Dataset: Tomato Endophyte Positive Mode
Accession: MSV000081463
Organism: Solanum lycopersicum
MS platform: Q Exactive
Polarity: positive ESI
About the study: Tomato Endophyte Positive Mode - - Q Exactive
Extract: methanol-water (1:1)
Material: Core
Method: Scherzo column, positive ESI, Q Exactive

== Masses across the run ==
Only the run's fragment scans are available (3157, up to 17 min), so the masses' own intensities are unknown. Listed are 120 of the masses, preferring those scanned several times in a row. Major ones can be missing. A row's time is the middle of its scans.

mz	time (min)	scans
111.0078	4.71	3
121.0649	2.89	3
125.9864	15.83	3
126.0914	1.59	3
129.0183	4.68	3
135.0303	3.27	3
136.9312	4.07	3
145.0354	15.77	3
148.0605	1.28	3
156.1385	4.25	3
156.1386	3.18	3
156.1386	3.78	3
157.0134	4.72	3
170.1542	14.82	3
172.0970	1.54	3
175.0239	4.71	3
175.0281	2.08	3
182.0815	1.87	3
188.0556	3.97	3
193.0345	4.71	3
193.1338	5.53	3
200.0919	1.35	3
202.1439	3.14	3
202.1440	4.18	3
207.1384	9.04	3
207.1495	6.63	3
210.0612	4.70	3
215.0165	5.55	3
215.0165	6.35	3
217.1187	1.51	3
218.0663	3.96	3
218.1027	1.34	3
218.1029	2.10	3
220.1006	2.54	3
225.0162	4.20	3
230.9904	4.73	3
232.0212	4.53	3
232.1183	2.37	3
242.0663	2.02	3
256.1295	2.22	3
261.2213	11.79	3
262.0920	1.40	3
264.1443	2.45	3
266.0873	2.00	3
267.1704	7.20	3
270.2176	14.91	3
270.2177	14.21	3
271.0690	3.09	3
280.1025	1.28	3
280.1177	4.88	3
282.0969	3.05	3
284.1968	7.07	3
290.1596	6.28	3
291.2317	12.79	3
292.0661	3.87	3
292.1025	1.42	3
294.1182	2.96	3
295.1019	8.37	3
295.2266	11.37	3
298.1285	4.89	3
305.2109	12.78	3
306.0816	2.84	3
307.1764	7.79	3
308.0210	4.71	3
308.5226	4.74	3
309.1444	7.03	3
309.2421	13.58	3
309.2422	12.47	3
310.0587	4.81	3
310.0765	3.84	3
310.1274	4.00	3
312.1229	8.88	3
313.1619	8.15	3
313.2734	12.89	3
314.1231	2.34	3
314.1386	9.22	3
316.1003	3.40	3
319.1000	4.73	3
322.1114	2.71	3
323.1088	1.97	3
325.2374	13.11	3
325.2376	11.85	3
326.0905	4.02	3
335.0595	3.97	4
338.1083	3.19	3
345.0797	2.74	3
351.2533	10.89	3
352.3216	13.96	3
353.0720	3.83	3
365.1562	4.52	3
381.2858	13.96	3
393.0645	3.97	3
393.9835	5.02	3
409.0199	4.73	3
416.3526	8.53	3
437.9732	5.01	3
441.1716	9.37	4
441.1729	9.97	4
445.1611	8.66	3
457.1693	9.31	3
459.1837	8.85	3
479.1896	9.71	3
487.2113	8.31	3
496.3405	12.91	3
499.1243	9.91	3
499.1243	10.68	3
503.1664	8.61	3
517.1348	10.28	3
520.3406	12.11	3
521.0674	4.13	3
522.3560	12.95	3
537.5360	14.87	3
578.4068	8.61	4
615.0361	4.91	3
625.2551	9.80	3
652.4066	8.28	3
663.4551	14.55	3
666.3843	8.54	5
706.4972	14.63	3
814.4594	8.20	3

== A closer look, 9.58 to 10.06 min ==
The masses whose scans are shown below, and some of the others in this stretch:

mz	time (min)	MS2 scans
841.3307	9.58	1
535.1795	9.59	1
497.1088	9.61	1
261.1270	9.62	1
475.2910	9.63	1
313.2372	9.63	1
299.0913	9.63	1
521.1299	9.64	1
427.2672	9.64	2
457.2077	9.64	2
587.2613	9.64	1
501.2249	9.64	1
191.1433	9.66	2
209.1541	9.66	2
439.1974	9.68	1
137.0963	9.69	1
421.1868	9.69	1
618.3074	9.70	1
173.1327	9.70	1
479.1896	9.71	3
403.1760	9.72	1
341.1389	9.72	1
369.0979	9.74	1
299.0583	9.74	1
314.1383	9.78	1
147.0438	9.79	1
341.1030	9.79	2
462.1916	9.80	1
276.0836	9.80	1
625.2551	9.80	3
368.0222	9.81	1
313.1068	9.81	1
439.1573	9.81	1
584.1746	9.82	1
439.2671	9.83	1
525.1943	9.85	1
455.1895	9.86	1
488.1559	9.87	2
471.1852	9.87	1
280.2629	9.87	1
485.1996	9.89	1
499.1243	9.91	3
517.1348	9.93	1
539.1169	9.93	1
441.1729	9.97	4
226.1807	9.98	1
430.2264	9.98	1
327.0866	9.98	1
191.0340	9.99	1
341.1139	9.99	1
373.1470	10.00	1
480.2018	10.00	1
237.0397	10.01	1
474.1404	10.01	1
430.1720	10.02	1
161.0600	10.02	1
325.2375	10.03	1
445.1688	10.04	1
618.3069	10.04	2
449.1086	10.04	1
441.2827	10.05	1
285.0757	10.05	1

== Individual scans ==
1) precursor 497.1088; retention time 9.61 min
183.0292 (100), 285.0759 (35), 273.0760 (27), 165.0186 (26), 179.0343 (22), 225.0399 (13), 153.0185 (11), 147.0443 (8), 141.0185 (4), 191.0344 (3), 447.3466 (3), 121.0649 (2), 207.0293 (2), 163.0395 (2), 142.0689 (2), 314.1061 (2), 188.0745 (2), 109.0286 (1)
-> Tentative composition C25H21O11+. This ion alone may not settle the call. Confidence 0.51.
Peaks:
  147.0443 = C9H7O2+
  153.0185 = C7H5O4+
  165.0186 = C8H5O4+
  179.0343 = C9H7O4+
  183.0292 = C8H7O5+
  225.0399 = C10H9O6+
  273.0760 = C15H13O5+
  285.0759 = C16H13O5+

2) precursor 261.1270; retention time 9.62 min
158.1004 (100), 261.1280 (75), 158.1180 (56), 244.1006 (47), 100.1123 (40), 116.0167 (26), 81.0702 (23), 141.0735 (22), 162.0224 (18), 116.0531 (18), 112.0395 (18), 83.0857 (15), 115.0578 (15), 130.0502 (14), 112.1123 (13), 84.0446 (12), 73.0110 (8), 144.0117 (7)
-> Tentatively 2-[(2-pentyl-1,3-thiazolidine-4-carbonyl)amino]acetic acid, CCCCCC1NC(C(=O)NCC(=O)O)CS1 or a related isomer (C11H20N2O3S, [M+H]+). Confidence 0.65. Class: Carboxylic acids and derivatives.
Peaks:
  73.0110 = C3H5S+ loss of C8H16N2O3
  81.0702 = C6H9+ loss of C5H12N2O3S
  83.0857 = C6H11+ loss of C5H10N2O3S
  84.0446 = C4H6NO+ loss of C7H15NO2S
  100.1123 = C6H14N+ loss of C5H7NO3S
  112.0395 = C5H6NO2+ loss of C6H15NOS
  112.1123 = C7H14N+ loss of C4H7NO3S
  115.0578 = C6H11S+ loss of C5H10N2O3
  116.0167 = C4H6NOS+ loss of C7H15NO2
  116.0531 = C5H10NS+ loss of C6H11NO3
  130.0502 = C5H8NO3+ loss of C6H13NS
  141.0735 = C8H13S+ loss of C3H8N2O3
  144.0117 = C5H6NO2S+ loss of C6H15NO
  158.1004 = C8H16NS+ loss of C3H5NO3
  158.1180 = C8H16NO2+ loss of C3H5NOS
  162.0224 = C5H8NO3S+ loss of C6H13N
  244.1006 = C11H18NO3S+ loss of NH3
  261.1280 = C11H21N2O3S+ precursor

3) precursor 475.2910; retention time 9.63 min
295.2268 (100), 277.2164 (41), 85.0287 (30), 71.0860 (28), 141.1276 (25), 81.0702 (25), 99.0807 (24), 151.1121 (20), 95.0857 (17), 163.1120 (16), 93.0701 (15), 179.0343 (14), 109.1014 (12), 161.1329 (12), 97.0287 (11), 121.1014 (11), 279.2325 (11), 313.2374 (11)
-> Tentative composition C24H43O9+. Confidence 0.76.
Peaks:
  71.0860 = C5H11+
  81.0702 = C6H9+
  85.0287 = C4H5O2+
  93.0701 = C7H9+
  95.0857 = C7H11+
  97.0287 = C5H5O2+
  99.0807 = C6H11O+
  109.1014 = C8H13+
  121.1014 = C9H13+
  141.1276 = C9H17O+
  151.1121 = C10H15O+
  161.1329 = C12H17+
  163.1120 = C11H15O+
  179.0343 = C9H7O4+
  277.2164 = C18H29O2+ loss of C6H14O7
  279.2325 = C18H31O2+ loss of C6H12O7
  295.2268 = C18H31O3+ loss of C6H12O6
  313.2374 = C18H33O4+ loss of C6H10O5

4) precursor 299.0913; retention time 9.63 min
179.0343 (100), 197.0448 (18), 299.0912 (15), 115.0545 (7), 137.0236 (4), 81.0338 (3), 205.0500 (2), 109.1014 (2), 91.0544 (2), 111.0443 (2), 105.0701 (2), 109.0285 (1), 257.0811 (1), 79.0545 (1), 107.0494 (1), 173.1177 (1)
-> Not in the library, but it fragments like 2',6-Dihydroxyflavanone (O=C1CC(c2ccccc2O)Oc2ccc(O)cc21) offset by +42.0106 = +C2H2O. That gives C17H14O5 ([M+H]+). The formula is firmer than the structure.
Peaks:
  81.0338 = C5H5O+
  91.0544 = C7H7+
  107.0494 = C7H7O+ loss of C10H8O4
  109.0285 = C6H5O2+ loss of C11H10O3
  137.0236 = C7H5O3+ loss of C10H10O2
  179.0343 = C9H7O4+ loss of C8H8O
  205.0500 = C11H9O4+ loss of C6H6O
  257.0811 = C15H13O4+ loss of C2H2O
  299.0912 = C17H15O5+ precursor

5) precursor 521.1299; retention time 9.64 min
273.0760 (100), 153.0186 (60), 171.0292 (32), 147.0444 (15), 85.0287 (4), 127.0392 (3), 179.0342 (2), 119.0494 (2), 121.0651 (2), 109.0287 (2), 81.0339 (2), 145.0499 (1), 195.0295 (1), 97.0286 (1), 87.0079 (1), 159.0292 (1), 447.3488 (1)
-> Tentatively O=C(O)CC(=O)OCC1OC(Oc2cc(O)c3c(c2)OC(c2ccc(O)cc2)CC3=O)C(O)C(O)C1O or a related isomer (C24H24O13, [M+H]+). Confidence 0.53. Class: Flavonoids.
Peaks:
  147.0444 = C9H7O2+
  153.0186 = C7H5O4+
  171.0292 = C7H7O5+
  273.0760 = C15H13O5+
Chance of each structure for C24H24O13 [M+H]+:
  O=C(O)CC(=O)OCC1OC(Oc2cc(O)c3c(c2)OC(c2ccc(O)cc2)CC3=O)C(O)C(O)C1O: 0.30
  O=C(O)CC(=O)OCC1OC(Oc2ccc(C3CC(=O)c4c(O)cc(O)cc4O3)cc2)C(O)C(O)C1O (in silico): 0.04
  something else: 0.66

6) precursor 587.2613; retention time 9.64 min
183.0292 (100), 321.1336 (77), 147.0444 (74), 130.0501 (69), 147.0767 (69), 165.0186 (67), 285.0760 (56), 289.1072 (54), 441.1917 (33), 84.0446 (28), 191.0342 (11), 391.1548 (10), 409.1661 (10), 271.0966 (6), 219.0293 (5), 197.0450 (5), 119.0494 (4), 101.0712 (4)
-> Fragments with one fitting formula: 147.0767 C5H11N2O3+, 130.0501 C5H8NO3+, 84.0446 C4H6NO+. Often a marker: 84.0446 (glutamate or glutamine fragment); isomers are possible. Tentative formulas, best first: C30H39N2O10+, score 0.12. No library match.

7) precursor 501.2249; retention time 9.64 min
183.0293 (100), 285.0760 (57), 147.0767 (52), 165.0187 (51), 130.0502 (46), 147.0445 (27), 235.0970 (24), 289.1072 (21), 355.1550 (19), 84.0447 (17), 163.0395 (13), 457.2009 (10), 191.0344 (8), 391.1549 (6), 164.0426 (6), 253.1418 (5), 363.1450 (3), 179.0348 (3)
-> Fragments with one fitting formula: 147.0767 C5H11N2O3+, 130.0502 C5H8NO3+, 84.0447 C4H6NO+. Often a marker: 84.0447 (glutamate or glutamine fragment); isomers are possible. Tentative formulas, best first: C21H38N2NaO8S+, score 0.20; C26H33N2O8+, score 0.11. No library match.

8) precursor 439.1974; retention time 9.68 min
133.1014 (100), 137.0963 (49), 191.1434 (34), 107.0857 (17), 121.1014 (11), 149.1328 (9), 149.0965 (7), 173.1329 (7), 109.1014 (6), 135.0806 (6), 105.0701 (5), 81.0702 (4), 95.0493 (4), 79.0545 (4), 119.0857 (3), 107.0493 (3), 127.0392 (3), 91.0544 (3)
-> The ion is C22H31O9+. Confidence 0.94.
Peaks:
  81.0702 = C6H9+
  95.0493 = C6H7O+
  105.0701 = C8H9+
  107.0857 = C8H11+
  109.1014 = C8H13+
  121.1014 = C9H13+
  133.1014 = C10H13+
  135.0806 = C9H11O+
  137.0963 = C9H13O+
  149.0965 = C10H13O+
  149.1328 = C11H17+
  173.1329 = C13H17+
  191.1434 = C13H19O+

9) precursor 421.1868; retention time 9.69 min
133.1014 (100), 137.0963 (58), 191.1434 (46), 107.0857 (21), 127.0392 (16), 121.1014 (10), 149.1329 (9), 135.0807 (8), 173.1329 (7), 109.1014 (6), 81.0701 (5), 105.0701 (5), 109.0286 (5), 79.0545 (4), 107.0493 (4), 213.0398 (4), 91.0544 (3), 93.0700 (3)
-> The ion is C22H29O8+. Confidence 0.93.
Peaks:
  79.0545 = C6H7+
  81.0701 = C6H9+
  105.0701 = C8H9+
  107.0857 = C8H11+
  109.0286 = C6H5O2+
  109.1014 = C8H13+
  121.1014 = C9H13+
  127.0392 = C6H7O3+
  133.1014 = C10H13+
  135.0807 = C9H11O+
  137.0963 = C9H13O+
  149.1329 = C11H17+
  173.1329 = C13H17+
  191.1434 = C13H19O+

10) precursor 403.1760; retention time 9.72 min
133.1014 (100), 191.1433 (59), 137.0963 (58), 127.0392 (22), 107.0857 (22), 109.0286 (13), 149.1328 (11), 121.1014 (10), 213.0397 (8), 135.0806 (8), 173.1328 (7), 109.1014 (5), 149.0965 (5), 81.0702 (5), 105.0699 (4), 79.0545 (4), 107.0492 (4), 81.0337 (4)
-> Likely formula C22H26O7 ([M+H]+, ion C22H27O7+). Confidence 0.81.
Peaks:
  81.0702 = C6H9+
  105.0699 = C8H9+
  107.0857 = C8H11+
  109.0286 = C6H5O2+
  109.1014 = C8H13+
  121.1014 = C9H13+
  127.0392 = C6H7O3+
  133.1014 = C10H13+
  135.0806 = C9H11O+
  137.0963 = C9H13O+
  149.0965 = C10H13O+
  149.1328 = C11H17+
  173.1328 = C13H17+
  191.1433 = C13H19O+
  213.0397 = C9H9O6+ loss of C13H18O

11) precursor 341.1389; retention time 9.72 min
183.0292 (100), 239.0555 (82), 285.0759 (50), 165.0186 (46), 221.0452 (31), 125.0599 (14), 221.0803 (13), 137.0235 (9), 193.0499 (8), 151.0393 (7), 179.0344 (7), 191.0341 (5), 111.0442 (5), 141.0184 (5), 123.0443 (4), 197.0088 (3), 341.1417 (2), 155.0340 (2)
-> The ion is C20H21O5+. Confidence 1.00.
Peaks:
  111.0442 = C6H7O2+
  123.0443 = C7H7O2+
  125.0599 = C7H9O2+
  137.0235 = C7H5O3+
  141.0184 = C6H5O4+
  151.0393 = C8H7O3+ loss of C12H14O2
  165.0186 = C8H5O4+ loss of C12H16O
  179.0344 = C9H7O4+ loss of C11H14O
  183.0292 = C8H7O5+ loss of C12H14
  191.0341 = C10H7O4+ loss of C10H14O
  193.0499 = C10H9O4+ loss of C10H12O
  221.0452 = C11H9O5+ loss of C9H12
  221.0803 = C12H13O4+ loss of C8H8O
  285.0759 = C16H13O5+ loss of C4H8
  341.1417 = C20H21O5+ precursor
Chance of each structure for C20H20O5 [M+H]+:
  6-Prenylnaringenin, CC(C)=CCc1c(O)cc2c(c1O)C(=O)CC(c1ccc(O)cc1)O2: 0.22
  8-Prenylnaringenin, CC(C)=CCc1c(O)cc(O)c2c1OC(c1ccc(O)cc1)CC2=O: 0.19
  something else: 0.59

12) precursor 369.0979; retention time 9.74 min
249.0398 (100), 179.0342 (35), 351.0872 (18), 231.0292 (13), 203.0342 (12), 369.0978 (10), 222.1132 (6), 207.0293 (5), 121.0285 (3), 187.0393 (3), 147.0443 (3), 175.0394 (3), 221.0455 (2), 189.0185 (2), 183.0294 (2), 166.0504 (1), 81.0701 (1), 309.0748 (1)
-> Likely formula C20H16O7 ([M+H]+, ion C20H17O7+). Confidence 0.84.
Peaks:
  179.0342 = C9H7O4+ loss of C11H10O3
  203.0342 = C11H7O4+ loss of C9H10O3
  207.0293 = C10H7O5+ loss of C10H10O2
  231.0292 = C12H7O5+ loss of C8H10O2
  249.0398 = C12H9O6+ loss of C8H8O
  351.0872 = C20H15O6+ loss of H2O
  369.0978 = C20H17O7+ precursor

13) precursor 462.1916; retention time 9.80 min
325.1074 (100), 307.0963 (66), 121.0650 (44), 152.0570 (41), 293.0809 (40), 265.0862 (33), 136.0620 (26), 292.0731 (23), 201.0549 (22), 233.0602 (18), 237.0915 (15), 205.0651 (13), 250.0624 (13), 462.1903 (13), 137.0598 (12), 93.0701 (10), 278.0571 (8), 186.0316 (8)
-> The ion is C27H28NO6+. Confidence 0.99.
Peaks:
  93.0701 = C7H9+
  121.0650 = C8H9O+
  137.0598 = C8H9O2+
  201.0549 = C12H9O3+
  205.0651 = C15H9O+
  233.0602 = C16H9O2+
  237.0915 = C16H13O2+
  250.0624 = C16H10O3+•
  265.0862 = C17H13O3+ loss of C10H15NO3
  292.0731 = C18H12O4+•
  293.0809 = C18H13O4+ loss of C9H15NO2
  307.0963 = C19H15O4+ loss of C8H13NO2
  325.1074 = C19H17O5+ loss of C8H11NO
  462.1903 = C27H28NO6+ precursor

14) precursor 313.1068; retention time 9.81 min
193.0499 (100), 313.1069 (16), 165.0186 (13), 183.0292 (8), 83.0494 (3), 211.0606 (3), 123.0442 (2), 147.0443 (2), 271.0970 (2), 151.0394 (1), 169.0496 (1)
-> Tentative composition C18H17O5+. Confidence 0.72.
Peaks:
  165.0186 = C8H5O4+ loss of C10H12O
  183.0292 = C8H7O5+ loss of C10H10
  193.0499 = C10H9O4+ loss of C8H8O
  313.1069 = C18H17O5+ precursor

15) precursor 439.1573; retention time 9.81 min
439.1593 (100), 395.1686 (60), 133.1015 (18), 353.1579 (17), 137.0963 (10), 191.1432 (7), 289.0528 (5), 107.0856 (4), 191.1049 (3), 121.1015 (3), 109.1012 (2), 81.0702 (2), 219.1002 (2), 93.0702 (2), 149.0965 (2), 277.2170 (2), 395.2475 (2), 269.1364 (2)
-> Likely formula C19H28O10 ([M+Na]+, ion C19H28NaO10+). Confidence 0.92.
Peaks:
  107.0856 = C8H11+
  109.1012 = C8H13+
  121.1015 = C9H13+
  133.1015 = C10H13+
  137.0963 = C9H13O+
  191.1049 = C10H16NaO2+
  191.1432 = C13H19O+
  289.0528 = C9H14NaO9+ loss of C10H14O
  353.1579 = C16H26NaO7+ loss of C3H2O3
  395.1686 = C18H28NaO8+ loss of CO2
  439.1593 = C19H28NaO10+ precursor

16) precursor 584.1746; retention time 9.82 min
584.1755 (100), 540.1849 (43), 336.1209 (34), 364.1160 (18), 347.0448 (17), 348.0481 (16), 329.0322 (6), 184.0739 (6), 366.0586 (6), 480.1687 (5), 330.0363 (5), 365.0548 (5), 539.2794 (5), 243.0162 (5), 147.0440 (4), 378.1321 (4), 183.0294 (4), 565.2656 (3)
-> Likely formula C27H31NO12 ([M+Na]+, ion C27H31NNaO12+). Confidence 0.80.
Peaks:
  147.0440 = C9H7O2+
  183.0294 = C8H7O5+
  336.1209 = C18H19NNaO4+
  348.0481 = C17H11NNaO6+
  364.1160 = C19H19NNaO5+
  366.0586 = C17H13NNaO7+
  378.1321 = C20H21NNaO5+
  540.1849 = C26H31NNaO10+ loss of CO2
  584.1755 = C27H31NNaO12+ precursor
Chance of each structure for C27H31NO12 [M+Na]+:
  COc1cc(C=CC(=O)NCCc2ccc(OC3OC(COC(=O)CC(=O)O)C(O)C(O)C3O)cc2)ccc1O (in silico): 0.09
  COc1cc(C=CC(=O)NCCc2ccc(O)cc2)ccc1OC1OC(COC(=O)CC(=O)O)C(O)C(O)C1O (in silico): 0.08
  COc1ccc(C=CC(=O)NCCc2ccc(OC3OC(COC(=O)CC(=O)O)C(O)C(O)C3O)cc2)cc1O (in silico): 0.03
  something else: 0.80

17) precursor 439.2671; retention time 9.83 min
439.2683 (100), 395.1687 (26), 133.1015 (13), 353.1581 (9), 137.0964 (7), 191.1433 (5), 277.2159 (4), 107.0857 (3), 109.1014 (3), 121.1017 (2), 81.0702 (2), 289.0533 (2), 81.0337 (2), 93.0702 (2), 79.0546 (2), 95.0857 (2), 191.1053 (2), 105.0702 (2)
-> Fragments with one fitting formula: 137.0964 C9H13O+, 133.1015 C10H13+, 121.1017 C9H13+, 109.1014 C8H13+, 107.0857 C8H11+, 105.0702 C8H9+, 95.0857 C7H11+, 93.0702 C7H9+, 81.0702 C6H9+, 81.0337 C5H5O+, 79.0546 C6H7+. No formula scored well. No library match.

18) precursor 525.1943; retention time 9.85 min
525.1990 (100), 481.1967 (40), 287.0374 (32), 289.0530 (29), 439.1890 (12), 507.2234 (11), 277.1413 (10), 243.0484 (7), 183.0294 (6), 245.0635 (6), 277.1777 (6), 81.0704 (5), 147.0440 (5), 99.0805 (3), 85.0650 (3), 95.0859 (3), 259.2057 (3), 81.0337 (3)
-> Fragments with one fitting formula: 99.0805 C6H11O+, 95.0859 C7H11+, 85.0650 C5H9O+, 81.0704 C6H9+, 81.0337 C5H5O+. No formula scored well. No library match.

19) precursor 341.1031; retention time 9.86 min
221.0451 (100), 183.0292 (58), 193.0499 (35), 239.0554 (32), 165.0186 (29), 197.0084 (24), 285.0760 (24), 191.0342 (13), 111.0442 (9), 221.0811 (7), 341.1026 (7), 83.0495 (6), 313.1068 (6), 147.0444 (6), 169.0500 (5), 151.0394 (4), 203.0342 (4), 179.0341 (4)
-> Likely formula C19H16O6 ([M+H]+, ion C19H17O6+). Confidence 0.73.
Peaks:
  83.0495 = C5H7O+
  111.0442 = C6H7O2+
  147.0444 = C9H7O2+ loss of C10H10O4
  151.0394 = C8H7O3+ loss of C11H10O3
  165.0186 = C8H5O4+ loss of C11H12O2
  169.0500 = C8H9O4+ loss of C11H8O2
  183.0292 = C8H7O5+ loss of C11H10O
  191.0342 = C10H7O4+ loss of C9H10O2
  193.0499 = C10H9O4+ loss of C9H8O2
  197.0084 = C8H5O6+ loss of C11H12
  203.0342 = C11H7O4+ loss of C8H10O2
  221.0451 = C11H9O5+ loss of C8H8O
  221.0811 = C12H13O4+ loss of C7H4O2
  239.0554 = C11H11O6+ loss of C8H6
  285.0760 = C16H13O5+ loss of C3H4O
  313.1068 = C18H17O5+ loss of CO
  341.1026 = C19H17O6+ precursor

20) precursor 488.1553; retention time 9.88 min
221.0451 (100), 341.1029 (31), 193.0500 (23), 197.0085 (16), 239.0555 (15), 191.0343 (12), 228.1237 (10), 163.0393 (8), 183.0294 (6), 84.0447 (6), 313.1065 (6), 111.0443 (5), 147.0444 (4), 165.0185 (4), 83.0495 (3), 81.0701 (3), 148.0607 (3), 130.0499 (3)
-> Tentative composition C24H26NO10+. Confidence 0.70.
Peaks:
  84.0447 = C4H6NO+
  111.0443 = C6H7O2+
  147.0444 = C9H7O2+
  163.0393 = C9H7O3+
  183.0294 = C8H7O5+
  191.0343 = C10H7O4+
  193.0500 = C10H9O4+
  197.0085 = C8H5O6+
  221.0451 = C11H9O5+
  228.1237 = C11H18NO4+
  239.0555 = C11H11O6+
  313.1065 = C18H17O5+ loss of C6H9NO5
  341.1029 = C19H17O6+ loss of C5H9NO4

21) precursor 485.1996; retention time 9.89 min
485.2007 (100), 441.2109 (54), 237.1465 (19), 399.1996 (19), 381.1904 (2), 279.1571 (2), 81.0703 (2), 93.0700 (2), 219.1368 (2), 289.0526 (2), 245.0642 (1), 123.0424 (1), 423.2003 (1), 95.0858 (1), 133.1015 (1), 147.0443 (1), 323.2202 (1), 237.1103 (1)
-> Likely formula C21H34O11 ([M+Na]+, ion C21H34NaO11+). Confidence 0.96.
Peaks:
  237.1465 = C12H22NaO3+
  399.1996 = C18H32NaO8+ loss of C3H2O3
  441.2109 = C20H34NaO9+ loss of CO2
  485.2007 = C21H34NaO11+ precursor

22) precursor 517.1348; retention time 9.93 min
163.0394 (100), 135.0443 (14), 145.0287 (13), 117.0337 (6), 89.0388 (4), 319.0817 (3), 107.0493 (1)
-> Isochlorogenic acid A, O=C(C=Cc1ccc(O)c(O)c1)OC1CC(O)(C(=O)O)CC(OC(=O)C=Cc2ccc(O)c(O)c2)C1O or a close isomer (C25H24O12, [M+H]+). Confidence 0.95. Class: Organooxygen compounds.
Peaks:
  117.0337 = C8H5O+
  135.0443 = C8H7O2+
  145.0287 = C9H5O2+
  163.0394 = C9H7O3+
Chance of each structure for C25H24O12 [M+H]+:
  Isochlorogenic acid A, O=C(C=Cc1ccc(O)c(O)c1)OC1CC(O)(C(=O)O)CC(OC(=O)C=Cc2ccc(O)c(O)c2)C1O: 0.42
  3,4-di-O-caffeoylquinic acid, O=C(C=Cc1ccc(O)c(O)c1)OC1CC(O)(C(=O)O)CC(O)C1OC(=O)C=Cc1ccc(O)c(O)c1: 0.17
  Cynarin, O=C(C=Cc1ccc(O)c(O)c1)OC1CC(OC(=O)C=Cc2ccc(O)c(O)c2)(C(=O)O)CC(O)C1O: 0.13
  1,4-Dicaffeoylquinic acid, O=C(C=Cc1ccc(O)c(O)c1)OC1C(O)CC(OC(=O)C=Cc2ccc(O)c(O)c2)(C(=O)O)CC1O: 0.06
  something else: 0.22

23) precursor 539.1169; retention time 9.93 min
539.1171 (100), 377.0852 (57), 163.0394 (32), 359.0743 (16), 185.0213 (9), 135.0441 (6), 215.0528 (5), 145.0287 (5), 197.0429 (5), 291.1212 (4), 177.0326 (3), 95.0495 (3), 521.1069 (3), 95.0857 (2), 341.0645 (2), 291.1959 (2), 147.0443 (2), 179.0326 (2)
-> Comes out with scan 22, and together they fit one molecule, C25H24O12, as [M+H]+ there and [M+Na]+ here. C25H24O12, [M+Na]+: Isochlorogenic acid A or an isomer (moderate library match). O=C(C=Cc1ccc(O)c(O)c1)OC1CC(O)(C(=O)O)CC(OC(=O)C=Cc2ccc(O)c(O)c2)C1O Alternative with the same formula: 3,4-di-O-caffeoylquinic acid (O=C(C=Cc1ccc(O)c(O)c1)OC1CC(O)(C(=O)O)CC(O)C1OC(=O)C=Cc1ccc(O)c(O)c1). Belongs to Organic oxygen compounds > Organooxygen compounds.
Peaks:
  163.0394 = C9H7O3+
  179.0326 = C7H8NaO4+
  185.0213 = C9H6NaO3+
  197.0429 = C7H10NaO5+
  215.0528 = C7H12NaO6+
  359.0743 = C16H16NaO8+ loss of C9H8O4
  377.0852 = C16H18NaO9+ loss of C9H6O3
  521.1069 = C25H22NaO11+ loss of H2O
  539.1171 = C25H24NaO12+ precursor

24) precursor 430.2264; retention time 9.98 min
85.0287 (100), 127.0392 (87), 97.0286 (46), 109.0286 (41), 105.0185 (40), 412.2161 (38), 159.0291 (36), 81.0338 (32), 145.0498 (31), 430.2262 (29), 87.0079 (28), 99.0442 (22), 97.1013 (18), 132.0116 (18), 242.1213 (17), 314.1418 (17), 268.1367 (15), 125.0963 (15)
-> Tentative composition C21H36NO6S+. Confidence 0.53.
Peaks:
  81.0338 = C5H5O+
  85.0287 = C4H5O2+
  87.0079 = C3H3O3+
  97.0286 = C5H5O2+
  97.1013 = C7H13+
  99.0442 = C5H7O2+
  105.0185 = C3H5O4+
  109.0286 = C6H5O2+
  125.0963 = C8H13O+
  127.0392 = C6H7O3+
  132.0116 = C4H6NO2S+
  145.0498 = C6H9O4+
  159.0291 = C6H7O5+
  242.1213 = C12H20NO2S+ loss of C9H16O4
  268.1367 = C14H22NO2S+ loss of C7H14O4
  314.1418 = C15H24NO4S+ loss of C6H12O2
  412.2161 = C21H34NO5S+ loss of H2O
  430.2262 = C21H36NO6S+ precursor

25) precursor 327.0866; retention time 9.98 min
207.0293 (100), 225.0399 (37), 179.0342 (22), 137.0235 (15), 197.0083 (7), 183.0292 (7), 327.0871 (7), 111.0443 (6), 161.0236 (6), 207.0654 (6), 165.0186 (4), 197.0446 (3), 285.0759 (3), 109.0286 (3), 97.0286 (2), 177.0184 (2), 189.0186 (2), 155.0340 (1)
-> The ion is C18H15O6+. Confidence 0.99.
Peaks:
  111.0443 = C6H7O2+
  137.0235 = C7H5O3+ loss of C11H10O3
  161.0236 = C9H5O3+ loss of C9H10O3
  179.0342 = C9H7O4+ loss of C9H8O2
  183.0292 = C8H7O5+ loss of C10H8O
  197.0083 = C8H5O6+ loss of C10H10
  207.0293 = C10H7O5+ loss of C8H8O
  207.0654 = C11H11O4+ loss of C7H4O2
  225.0399 = C10H9O6+ loss of C8H6
  327.0871 = C18H15O6+ precursor

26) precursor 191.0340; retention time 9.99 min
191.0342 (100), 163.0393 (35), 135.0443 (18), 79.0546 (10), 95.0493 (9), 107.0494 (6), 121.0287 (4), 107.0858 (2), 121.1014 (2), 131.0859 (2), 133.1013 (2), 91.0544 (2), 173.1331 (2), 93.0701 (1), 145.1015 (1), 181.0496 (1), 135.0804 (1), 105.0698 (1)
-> The ion is C10H7O4+. Confidence 0.99.
Peaks:
  91.0544 = C7H7+ loss of C3O4
  107.0494 = C7H7O+ loss of C3O3
  121.0287 = C7H5O2+ loss of C3H2O2
  135.0443 = C8H7O2+ loss of C2O2
  163.0393 = C9H7O3+ loss of CO
  191.0342 = C10H7O4+ precursor

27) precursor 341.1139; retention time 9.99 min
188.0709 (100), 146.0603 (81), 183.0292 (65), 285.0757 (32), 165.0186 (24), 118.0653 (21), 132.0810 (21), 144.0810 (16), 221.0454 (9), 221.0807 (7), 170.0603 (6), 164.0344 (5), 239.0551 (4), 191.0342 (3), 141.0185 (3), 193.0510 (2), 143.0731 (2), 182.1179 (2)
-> Likely formula C18H16N2O5 ([M+H]+, ion C18H17N2O5+). Confidence 0.95. Class: Carboxylic acids and derivatives.
Peaks:
  118.0653 = C8H8N+
  132.0810 = C9H10N+
  144.0810 = C10H10N+ loss of C8H7NO5
  146.0603 = C9H8NO+ loss of C9H9NO4
  164.0344 = C8H6NO3+ loss of C10H11NO2
  165.0186 = C8H5O4+ loss of C10H12N2O
  170.0603 = C11H8NO+ loss of C7H9NO4
  183.0292 = C8H7O5+ loss of C10H10N2
  188.0709 = C11H10NO2+ loss of C7H7NO3
  221.0454 = C11H9O5+ loss of C7H8N2
  221.0807 = C12H13O4+ loss of C6H4N2O
  285.0757 = C16H13O5+ loss of C2H4N2
Chance of each structure for C18H16N2O5 [M+H]+:
  O=C(O)c1ccc(O)c(NC(Cc2c[nH]c3ccccc23)C(=O)O)c1: 0.21
  something else: 0.79

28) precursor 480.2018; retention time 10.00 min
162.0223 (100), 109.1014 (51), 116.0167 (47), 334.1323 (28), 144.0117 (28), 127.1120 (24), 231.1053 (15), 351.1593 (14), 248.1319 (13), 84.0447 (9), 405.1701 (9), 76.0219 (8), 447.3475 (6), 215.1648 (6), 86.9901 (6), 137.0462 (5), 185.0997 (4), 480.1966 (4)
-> Likely formula C19H33N3O9S ([M+H]+, ion C19H34N3O9S+). Confidence 0.97. Class: Carboxylic acids and derivatives.
Peaks:
  76.0219 = C2H6NS+
  84.0447 = C4H6NO+
  86.9901 = C3H3OS+
  109.1014 = C8H13+
  116.0167 = C4H6NOS+
  127.1120 = C8H15O+
  144.0117 = C5H6NO2S+
  162.0223 = C5H8NO3S+
  185.0997 = C10H17OS+
  215.1648 = C12H23O3+
  231.1053 = C11H19O3S+
  248.1319 = C11H22NO3S+
  334.1323 = C14H24NO6S+ loss of C5H10N2O3
  351.1593 = C14H27N2O6S+ loss of C5H7NO3
  405.1701 = C17H29N2O7S+ loss of C2H5NO2
  480.1966 = C19H34N3O9S+ precursor
Chance of each structure for C19H33N3O9S [M+H]+:
  CCCCCCC(SCC(NC(=O)CCC(N)C(=O)O)C(=O)NCC(=O)O)C(O)C(=O)O (in silico): 0.11
  NC(CCC(=O)NC(CSC(CCCCCCO)CC(=O)O)C(=O)NCC(=O)O)C(=O)O (in silico): 0.04
  something else: 0.85

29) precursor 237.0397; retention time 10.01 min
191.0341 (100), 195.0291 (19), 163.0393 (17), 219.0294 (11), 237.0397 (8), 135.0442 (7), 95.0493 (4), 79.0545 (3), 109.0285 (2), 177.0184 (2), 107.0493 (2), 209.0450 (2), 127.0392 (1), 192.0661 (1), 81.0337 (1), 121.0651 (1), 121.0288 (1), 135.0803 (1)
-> The ion is C11H9O6+. Confidence 1.00.
Peaks:
  135.0442 = C8H7O2+ loss of C3H2O4
  163.0393 = C9H7O3+ loss of C2H2O3
  191.0341 = C10H7O4+ loss of CH2O2
  195.0291 = C9H7O5+ loss of C2H2O
  219.0294 = C11H7O5+ loss of H2O
  237.0397 = C11H9O6+ precursor

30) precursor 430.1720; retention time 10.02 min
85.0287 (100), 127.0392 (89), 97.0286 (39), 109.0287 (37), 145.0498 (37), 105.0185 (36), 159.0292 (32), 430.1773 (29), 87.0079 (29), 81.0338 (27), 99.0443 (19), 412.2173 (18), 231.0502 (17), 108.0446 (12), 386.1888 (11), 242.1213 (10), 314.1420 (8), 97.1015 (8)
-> Likely formula C19H24O10 ([M+NH4]+, ion C19H28NO10+). Confidence 0.95.
Peaks:
  81.0338 = C5H5O+
  85.0287 = C4H5O2+
  87.0079 = C3H3O3+
  97.0286 = C5H5O2+
  97.1015 = C7H13+
  99.0443 = C5H7O2+
  105.0185 = C3H5O4+
  109.0287 = C6H5O2+
  127.0392 = C6H7O3+
  145.0498 = C6H9O4+
  159.0292 = C6H7O5+
  231.0502 = C9H11O7+ loss of C10H17NO3
Chance of each structure for C19H24O10 [M+NH4]+:
  C=CCc1ccc(OC2OC(COC(=O)CC(=O)O)C(O)C(O)C2O)c(OC)c1: 0.26
  something else: 0.74

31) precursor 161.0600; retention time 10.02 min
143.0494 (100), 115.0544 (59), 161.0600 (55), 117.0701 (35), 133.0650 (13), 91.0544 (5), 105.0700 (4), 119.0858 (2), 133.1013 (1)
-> Likely formula C10H8O2 ([M+H]+, ion C10H9O2+). Confidence 0.88.
Peaks:
  91.0544 = C7H7+ loss of C3H2O2
  105.0700 = C8H9+ loss of C2O2
  115.0544 = C9H7+ loss of CH2O2
  117.0701 = C9H9+ loss of CO2
  133.0650 = C9H9O+ loss of CO
  143.0494 = C10H7O+ loss of H2O
  161.0600 = C10H9O2+ precursor

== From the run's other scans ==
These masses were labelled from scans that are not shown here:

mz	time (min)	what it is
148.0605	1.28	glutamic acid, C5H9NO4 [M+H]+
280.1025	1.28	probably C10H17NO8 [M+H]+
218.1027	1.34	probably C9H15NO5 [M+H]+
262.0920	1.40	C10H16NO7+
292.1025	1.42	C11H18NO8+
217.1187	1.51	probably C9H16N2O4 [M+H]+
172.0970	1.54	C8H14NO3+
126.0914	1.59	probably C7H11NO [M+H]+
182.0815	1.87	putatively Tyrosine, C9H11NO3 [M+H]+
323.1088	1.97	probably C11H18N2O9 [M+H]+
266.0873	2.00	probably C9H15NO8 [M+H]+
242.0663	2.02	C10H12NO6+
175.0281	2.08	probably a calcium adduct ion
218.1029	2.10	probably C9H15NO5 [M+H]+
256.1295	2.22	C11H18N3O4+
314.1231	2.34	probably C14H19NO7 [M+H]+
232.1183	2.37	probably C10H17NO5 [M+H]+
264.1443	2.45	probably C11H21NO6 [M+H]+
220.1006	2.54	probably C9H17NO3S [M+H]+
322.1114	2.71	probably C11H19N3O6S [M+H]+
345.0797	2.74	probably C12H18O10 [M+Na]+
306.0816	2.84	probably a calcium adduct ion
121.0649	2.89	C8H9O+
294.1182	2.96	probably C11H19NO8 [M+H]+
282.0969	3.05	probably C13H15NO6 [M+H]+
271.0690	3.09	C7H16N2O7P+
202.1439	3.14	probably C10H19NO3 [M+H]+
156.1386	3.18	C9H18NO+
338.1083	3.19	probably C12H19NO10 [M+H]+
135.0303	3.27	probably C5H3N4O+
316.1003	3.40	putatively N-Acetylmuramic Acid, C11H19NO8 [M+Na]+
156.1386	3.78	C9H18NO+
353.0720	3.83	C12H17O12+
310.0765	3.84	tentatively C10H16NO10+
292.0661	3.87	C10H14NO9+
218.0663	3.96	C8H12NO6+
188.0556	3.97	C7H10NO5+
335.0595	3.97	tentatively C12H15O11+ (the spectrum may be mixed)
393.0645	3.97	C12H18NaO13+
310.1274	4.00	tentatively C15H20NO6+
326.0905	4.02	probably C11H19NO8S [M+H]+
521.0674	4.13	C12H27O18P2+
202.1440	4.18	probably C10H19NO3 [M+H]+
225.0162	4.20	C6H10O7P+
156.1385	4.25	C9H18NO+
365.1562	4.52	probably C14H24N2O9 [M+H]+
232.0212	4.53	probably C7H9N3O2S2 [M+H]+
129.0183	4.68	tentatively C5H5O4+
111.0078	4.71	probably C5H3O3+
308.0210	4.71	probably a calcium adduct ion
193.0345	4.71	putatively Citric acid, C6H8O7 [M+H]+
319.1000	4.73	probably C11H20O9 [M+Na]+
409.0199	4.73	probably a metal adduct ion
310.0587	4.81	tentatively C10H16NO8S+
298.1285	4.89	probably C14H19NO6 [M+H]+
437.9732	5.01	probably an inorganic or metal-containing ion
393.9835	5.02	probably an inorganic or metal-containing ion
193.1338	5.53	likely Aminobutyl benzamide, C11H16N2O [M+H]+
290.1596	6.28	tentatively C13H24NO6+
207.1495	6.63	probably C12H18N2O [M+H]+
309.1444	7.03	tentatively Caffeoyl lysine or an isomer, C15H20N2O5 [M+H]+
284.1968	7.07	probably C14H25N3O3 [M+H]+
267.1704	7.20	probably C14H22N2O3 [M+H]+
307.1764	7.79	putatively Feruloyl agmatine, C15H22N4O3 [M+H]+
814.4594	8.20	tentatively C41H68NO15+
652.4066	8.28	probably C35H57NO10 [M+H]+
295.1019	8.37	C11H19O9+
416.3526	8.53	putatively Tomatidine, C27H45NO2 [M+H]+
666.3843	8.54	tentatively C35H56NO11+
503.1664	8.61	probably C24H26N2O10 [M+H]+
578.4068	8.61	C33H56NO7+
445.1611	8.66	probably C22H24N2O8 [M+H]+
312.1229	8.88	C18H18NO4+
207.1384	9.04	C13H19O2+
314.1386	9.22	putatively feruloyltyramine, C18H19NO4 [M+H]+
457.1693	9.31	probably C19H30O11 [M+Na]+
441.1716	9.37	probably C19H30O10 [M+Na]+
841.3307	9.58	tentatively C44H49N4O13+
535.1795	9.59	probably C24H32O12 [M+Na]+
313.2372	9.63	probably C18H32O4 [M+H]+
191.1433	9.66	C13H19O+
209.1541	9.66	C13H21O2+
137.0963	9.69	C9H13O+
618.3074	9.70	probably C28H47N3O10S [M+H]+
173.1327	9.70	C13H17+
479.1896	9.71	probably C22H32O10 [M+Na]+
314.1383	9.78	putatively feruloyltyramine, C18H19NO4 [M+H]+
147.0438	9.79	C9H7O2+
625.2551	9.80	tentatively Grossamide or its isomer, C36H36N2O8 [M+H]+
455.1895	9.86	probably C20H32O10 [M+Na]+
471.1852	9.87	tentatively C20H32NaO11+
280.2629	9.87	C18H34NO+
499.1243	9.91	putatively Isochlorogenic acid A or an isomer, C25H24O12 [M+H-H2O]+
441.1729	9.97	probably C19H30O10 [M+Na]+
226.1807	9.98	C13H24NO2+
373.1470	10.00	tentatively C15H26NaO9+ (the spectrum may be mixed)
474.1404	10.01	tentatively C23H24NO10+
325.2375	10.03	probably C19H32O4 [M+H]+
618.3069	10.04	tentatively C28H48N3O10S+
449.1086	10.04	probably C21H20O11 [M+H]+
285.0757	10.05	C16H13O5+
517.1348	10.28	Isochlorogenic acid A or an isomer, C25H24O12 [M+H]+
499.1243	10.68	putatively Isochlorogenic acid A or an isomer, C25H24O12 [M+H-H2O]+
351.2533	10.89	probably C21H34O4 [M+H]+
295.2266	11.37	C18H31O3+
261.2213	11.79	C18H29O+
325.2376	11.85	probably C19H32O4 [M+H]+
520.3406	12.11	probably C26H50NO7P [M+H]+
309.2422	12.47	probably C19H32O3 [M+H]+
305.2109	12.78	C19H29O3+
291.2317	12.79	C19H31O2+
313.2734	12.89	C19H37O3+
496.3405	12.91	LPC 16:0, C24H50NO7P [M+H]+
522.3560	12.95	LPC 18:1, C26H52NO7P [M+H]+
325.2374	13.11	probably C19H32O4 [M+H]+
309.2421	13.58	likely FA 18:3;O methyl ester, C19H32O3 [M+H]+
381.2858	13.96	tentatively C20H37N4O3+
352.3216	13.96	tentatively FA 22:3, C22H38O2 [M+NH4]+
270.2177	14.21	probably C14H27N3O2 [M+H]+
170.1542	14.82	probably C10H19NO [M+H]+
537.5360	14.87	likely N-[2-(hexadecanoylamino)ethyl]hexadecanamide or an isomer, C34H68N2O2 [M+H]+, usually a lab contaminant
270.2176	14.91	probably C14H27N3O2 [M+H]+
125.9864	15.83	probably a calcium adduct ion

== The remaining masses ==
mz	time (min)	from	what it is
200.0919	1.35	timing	probably [M+H-H2O]+ of the molecule that gives 218.1027 (C9H15NO5)
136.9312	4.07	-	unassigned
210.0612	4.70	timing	probably [M+NH4]+ of the molecule that gives 193.0345 (putatively Citric acid)
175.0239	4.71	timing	probably [M+H-H2O]+ of the molecule that gives 193.0345 (putatively Citric acid)
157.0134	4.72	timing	probably [M+H-2H2O]+ of the molecule that gives 193.0345 (putatively Citric acid)
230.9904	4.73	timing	probably [M+K]+ of the molecule that gives 193.0345 (putatively Citric acid)
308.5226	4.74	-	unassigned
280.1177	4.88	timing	probably [M+H-H2O]+ of the molecule that gives 298.1285 (C14H19NO6)
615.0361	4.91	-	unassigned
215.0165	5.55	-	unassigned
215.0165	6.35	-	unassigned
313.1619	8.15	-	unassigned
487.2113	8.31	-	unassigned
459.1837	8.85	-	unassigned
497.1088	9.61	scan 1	tentatively C25H21O11+
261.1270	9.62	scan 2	tentatively 2-[(2-pentyl-1,3-thiazolidine-4-carbonyl)amino]acetic acid or an isomer, C11H20N2O3S [M+H]+
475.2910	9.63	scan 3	tentatively C24H43O9+
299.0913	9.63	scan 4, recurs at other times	probably C17H14O5 [M+H]+ (perhaps background, or a peak's tail)
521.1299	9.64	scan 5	tentatively O=C(O)CC(=O)OCC1OC(Oc2cc(O)c3c(c2)OC(c2ccc(O)cc2)CC3=O)C(O)C(O)C1O or an isomer, C24H24O13 [M+H]+
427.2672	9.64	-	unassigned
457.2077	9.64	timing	probably [M+H]+ of the molecule that gives 479.1896 (C22H32O10)
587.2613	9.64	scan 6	unassigned
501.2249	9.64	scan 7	unassigned
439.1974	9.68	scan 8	C22H31O9+
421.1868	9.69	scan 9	C22H29O8+
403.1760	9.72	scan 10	probably C22H26O7 [M+H]+
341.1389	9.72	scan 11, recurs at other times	C20H21O5+ (perhaps background, or a peak's tail)
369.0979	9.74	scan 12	probably C20H16O7 [M+H]+
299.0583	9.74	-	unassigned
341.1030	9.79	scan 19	probably C19H16O6 [M+H]+
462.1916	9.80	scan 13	C27H28NO6+
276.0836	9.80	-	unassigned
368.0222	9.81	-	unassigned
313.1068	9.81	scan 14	tentatively C18H17O5+
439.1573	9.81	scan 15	probably C19H28O10 [M+Na]+
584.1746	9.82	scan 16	probably C27H31NO12 [M+Na]+
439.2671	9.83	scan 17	unassigned
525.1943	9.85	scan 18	unassigned
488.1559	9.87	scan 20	tentatively C24H26NO10+
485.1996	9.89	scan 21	probably C21H34O11 [M+Na]+
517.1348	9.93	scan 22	Isochlorogenic acid A or an isomer, C25H24O12 [M+H]+
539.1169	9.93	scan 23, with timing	probably [M+Na]+ of the molecule that gives 517.1348 (Isochlorogenic acid A or an isomer)
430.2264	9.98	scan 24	tentatively C21H36NO6S+
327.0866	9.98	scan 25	C18H15O6+
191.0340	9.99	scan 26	C10H7O4+
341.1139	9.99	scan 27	probably C18H16N2O5 [M+H]+
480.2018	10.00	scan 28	probably C19H33N3O9S [M+H]+
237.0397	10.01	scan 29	C11H9O6+
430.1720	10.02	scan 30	probably C19H24O10 [M+NH4]+
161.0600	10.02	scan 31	probably C10H8O2 [M+H]+
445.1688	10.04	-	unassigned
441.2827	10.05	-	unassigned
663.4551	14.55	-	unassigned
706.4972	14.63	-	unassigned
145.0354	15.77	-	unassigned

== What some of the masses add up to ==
- At 1.34 min, 2 masses probably come from one molecule, C9H15NO5: 218.1027 [M+H]+ and 200.0919 [M+H-H2O]+.
- At 4.71 min, 5 masses probably come from one molecule, putatively Citric acid (C6H8O7): 193.0345 [M+H]+, 210.0612 [M+NH4]+, 230.9904 [M+K]+, 175.0239 [M+H-H2O]+ and 157.0134 [M+H-2H2O]+.
- At 4.89 min, 2 masses probably come from one molecule, C14H19NO6: 298.1285 [M+H]+ and 280.1177 [M+H-H2O]+.
- At 9.71 min, 2 masses probably come from one molecule, C22H32O10: 479.1896 [M+Na]+ and 457.2077 [M+H]+.
- At 9.93 min, 2 masses probably come from one molecule, Isochlorogenic acid A or an isomer (C25H24O12): 517.1348 [M+H]+ and 539.1169 [M+Na]+.